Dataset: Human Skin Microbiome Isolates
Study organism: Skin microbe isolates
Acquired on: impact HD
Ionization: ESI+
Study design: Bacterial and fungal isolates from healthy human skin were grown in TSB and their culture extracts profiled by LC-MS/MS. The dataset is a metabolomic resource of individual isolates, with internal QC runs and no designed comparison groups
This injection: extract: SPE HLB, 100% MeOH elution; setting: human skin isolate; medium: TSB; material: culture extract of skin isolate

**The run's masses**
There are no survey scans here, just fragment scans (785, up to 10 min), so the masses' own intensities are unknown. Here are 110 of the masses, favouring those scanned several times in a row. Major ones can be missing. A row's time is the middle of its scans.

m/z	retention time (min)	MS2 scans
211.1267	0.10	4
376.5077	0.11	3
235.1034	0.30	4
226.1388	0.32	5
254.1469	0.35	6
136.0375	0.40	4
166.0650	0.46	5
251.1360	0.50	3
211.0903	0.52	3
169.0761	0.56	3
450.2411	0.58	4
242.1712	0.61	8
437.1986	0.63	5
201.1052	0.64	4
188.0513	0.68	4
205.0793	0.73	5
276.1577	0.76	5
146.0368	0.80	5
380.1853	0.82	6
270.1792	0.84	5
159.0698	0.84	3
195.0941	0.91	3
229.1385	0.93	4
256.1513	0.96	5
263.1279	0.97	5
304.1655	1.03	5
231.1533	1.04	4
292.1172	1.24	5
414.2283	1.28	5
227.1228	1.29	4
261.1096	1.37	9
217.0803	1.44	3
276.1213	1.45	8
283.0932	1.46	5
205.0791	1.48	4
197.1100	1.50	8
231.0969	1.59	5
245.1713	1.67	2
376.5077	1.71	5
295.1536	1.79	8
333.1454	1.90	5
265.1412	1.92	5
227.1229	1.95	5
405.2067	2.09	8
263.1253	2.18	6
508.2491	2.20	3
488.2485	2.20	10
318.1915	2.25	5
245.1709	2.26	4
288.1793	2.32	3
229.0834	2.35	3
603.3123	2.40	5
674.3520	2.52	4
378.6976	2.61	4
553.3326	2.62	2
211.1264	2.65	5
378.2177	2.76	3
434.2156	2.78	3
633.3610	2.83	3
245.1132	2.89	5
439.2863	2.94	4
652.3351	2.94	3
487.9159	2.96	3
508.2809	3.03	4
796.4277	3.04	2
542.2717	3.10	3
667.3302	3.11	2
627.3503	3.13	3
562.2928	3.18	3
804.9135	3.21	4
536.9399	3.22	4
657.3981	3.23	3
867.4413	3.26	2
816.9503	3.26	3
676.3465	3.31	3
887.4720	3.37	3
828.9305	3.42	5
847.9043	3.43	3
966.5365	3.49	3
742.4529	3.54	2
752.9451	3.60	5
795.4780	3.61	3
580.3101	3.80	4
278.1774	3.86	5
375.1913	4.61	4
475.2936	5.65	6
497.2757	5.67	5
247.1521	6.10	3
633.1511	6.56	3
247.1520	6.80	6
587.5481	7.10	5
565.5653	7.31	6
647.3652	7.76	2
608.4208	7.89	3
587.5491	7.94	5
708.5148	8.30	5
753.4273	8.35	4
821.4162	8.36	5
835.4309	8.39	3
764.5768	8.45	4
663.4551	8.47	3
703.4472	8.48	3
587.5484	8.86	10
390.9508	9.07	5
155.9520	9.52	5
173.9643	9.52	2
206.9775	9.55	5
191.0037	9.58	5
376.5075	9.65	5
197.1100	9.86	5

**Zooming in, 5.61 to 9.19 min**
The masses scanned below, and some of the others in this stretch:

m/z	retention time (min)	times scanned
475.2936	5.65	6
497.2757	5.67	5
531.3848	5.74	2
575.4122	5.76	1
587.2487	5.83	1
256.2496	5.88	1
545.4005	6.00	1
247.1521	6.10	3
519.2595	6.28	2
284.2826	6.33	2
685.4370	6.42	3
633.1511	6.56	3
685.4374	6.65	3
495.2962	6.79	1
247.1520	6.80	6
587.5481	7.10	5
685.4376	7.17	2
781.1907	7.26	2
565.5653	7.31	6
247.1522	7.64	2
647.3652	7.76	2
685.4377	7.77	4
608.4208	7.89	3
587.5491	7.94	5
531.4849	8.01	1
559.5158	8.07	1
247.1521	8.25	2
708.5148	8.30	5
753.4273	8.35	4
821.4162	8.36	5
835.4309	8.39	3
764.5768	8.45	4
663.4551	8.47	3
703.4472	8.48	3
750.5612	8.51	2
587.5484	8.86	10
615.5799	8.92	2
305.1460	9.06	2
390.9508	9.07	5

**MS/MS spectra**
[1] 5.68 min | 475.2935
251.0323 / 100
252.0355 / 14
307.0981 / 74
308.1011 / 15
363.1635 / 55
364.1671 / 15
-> Tentative composition C26H35N8O+. Another ion of the same compound would help confirm this. Much of the strong signal is not assigned to this ion.

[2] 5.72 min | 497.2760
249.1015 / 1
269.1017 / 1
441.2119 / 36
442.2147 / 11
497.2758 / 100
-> Tentative composition C26H34N8NaO+. A better scan would help confirm this. (p = 0.78).
Peak formulas, by exact mass:
  m/z 497.2758 C26H34N8NaO+ precursor
  m/z 441.2119 C22H26N8NaO+ loss of C4H8
  m/z 249.1015 C16H13N2O+

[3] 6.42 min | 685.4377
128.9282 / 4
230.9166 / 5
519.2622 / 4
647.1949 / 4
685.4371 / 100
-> Tentative composition C42H63NaO4P+. A better scan would help confirm this.

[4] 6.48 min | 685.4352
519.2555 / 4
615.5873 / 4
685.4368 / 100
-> Ion formula C42H63NaO4P+; adduct and structure open. Another ion of the same compound would help confirm this.

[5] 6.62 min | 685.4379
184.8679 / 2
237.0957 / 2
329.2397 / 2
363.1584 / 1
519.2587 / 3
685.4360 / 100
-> Tentative composition C42H63NaO4P+. A better scan would help confirm this.

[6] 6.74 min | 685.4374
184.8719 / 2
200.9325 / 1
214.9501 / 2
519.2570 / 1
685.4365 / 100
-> Tentative composition C42H63NaO4P+. A better scan would help confirm this.

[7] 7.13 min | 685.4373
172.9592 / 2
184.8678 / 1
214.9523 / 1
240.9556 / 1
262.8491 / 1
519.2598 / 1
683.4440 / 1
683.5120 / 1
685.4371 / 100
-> Tentative composition C37H67O7P2+. A better scan would help confirm this.

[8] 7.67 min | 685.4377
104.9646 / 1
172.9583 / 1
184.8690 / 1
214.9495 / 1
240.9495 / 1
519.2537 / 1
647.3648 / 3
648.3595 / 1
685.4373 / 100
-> Ion formula C42H63NaO4P+; adduct and structure open. Another ion of the same compound would help confirm this.

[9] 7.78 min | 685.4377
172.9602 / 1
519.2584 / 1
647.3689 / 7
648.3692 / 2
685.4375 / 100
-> Tentative composition C42H63NaO4P+. Another ion of the same compound would help confirm this.

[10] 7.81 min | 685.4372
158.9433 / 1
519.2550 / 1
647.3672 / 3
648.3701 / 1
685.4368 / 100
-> Ion formula C42H63NaO4P+; adduct and structure open. Another ion of the same compound would help confirm this.

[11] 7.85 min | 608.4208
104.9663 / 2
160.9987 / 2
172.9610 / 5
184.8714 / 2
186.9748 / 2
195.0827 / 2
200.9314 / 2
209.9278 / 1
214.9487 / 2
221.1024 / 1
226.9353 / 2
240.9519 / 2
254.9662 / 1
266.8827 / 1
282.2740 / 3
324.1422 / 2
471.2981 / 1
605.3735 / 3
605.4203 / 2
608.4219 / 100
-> Tentative composition C31H64NO6P2+. A better scan would help confirm this.

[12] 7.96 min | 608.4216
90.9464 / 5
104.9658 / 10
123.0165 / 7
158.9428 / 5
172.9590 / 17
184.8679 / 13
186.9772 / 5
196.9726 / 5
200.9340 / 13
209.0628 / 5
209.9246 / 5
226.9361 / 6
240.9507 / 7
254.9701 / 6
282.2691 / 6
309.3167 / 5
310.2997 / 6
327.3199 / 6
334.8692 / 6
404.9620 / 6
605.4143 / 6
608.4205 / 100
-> Tentative composition C31H64NO6P2+. A better scan would help confirm this.

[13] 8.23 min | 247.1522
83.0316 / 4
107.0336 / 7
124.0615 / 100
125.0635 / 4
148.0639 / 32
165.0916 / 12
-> Fragments with one fitting formula: 107.0336 C3H7O4+. No confident formula. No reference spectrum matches.

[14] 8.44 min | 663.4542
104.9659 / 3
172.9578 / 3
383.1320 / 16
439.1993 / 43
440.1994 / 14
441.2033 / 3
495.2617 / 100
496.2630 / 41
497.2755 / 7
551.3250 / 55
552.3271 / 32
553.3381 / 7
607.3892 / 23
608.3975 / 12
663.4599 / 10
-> Ion formula C42H64O4P+; adduct and structure open. A better scan would help confirm this.

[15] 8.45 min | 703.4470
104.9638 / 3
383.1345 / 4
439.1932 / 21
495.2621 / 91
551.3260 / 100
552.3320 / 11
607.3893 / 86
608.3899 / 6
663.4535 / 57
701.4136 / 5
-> Tentative composition C42H65NaO5P+. (p = 0.87).
Peak formulas, by exact mass:
  m/z 551.3260 C32H49NaO4P+
  m/z 495.2621 C28H41NaO4P+

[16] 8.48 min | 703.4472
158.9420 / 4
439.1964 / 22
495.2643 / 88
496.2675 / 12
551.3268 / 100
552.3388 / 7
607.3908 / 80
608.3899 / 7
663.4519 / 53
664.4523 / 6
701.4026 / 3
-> Tentative composition C42H65NaO5P+. (p = 0.87)

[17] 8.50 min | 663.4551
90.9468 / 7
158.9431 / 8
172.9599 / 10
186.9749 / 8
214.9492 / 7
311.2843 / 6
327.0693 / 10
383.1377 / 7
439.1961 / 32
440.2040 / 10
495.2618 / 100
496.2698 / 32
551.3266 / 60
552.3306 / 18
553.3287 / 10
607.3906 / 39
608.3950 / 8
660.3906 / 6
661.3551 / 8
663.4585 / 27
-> Ion formula C42H64O4P+; adduct and structure open. A better scan would help confirm this.

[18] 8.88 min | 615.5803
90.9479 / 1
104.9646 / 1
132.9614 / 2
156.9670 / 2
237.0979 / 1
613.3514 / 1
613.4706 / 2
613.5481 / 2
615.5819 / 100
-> Reads as inorganic or metal-containing ion. (p = 0.65)

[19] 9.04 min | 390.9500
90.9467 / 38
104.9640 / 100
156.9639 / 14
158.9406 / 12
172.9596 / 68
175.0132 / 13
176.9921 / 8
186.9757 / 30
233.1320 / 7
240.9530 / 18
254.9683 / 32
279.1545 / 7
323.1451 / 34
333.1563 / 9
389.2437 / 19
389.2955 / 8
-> Reads as inorganic or metal-containing ion. (p = 0.80)

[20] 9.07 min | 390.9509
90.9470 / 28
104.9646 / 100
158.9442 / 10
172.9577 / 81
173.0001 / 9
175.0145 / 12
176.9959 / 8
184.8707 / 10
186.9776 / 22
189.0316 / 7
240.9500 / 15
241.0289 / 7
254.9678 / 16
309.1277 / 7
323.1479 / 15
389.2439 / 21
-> Reads as inorganic or metal-containing ion. (p = 0.80)

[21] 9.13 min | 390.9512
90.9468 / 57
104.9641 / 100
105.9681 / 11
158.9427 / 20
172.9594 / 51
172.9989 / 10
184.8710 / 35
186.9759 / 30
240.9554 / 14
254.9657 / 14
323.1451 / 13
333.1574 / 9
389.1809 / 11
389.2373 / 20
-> Reads as inorganic or metal-containing ion. (p = 0.80)

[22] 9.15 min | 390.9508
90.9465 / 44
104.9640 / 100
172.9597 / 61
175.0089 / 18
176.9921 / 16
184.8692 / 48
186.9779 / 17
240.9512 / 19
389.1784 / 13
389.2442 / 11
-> Reads as inorganic or metal-containing ion. (p = 0.80)

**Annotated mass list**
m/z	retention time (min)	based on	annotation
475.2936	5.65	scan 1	tentatively C26H35N8O+ (the spectrum may be mixed)
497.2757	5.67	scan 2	tentatively C26H34N8NaO+
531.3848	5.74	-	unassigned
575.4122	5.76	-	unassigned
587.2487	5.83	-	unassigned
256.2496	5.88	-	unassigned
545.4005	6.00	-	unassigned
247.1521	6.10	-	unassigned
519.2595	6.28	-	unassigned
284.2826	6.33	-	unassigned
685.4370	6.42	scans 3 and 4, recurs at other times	tentatively C42H63NaO4P+ (perhaps background, or a peak's tail)
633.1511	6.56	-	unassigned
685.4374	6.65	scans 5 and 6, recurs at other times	tentatively C42H63NaO4P+ (perhaps background, or a peak's tail)
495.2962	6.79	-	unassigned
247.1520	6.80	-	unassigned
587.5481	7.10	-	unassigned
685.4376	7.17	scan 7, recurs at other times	tentatively C37H67O7P2+ (perhaps background, or a peak's tail)
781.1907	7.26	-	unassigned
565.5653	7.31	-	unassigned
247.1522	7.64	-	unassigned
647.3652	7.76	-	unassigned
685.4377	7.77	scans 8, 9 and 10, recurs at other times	probably C42H63NaO4P+ (perhaps background, or a peak's tail)
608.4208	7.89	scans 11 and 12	tentatively C31H64NO6P2+
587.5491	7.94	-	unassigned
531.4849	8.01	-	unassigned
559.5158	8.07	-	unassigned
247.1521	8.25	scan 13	unassigned
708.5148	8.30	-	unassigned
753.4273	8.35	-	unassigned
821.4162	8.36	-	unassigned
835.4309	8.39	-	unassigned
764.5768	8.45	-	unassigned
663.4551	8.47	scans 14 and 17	probably C42H64O4P+
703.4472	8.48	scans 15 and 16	tentatively C42H65NaO5P+
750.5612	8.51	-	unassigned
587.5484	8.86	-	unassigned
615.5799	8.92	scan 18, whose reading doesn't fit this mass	unassigned
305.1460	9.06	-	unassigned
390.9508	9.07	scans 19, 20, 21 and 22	probably an inorganic or metal-containing ion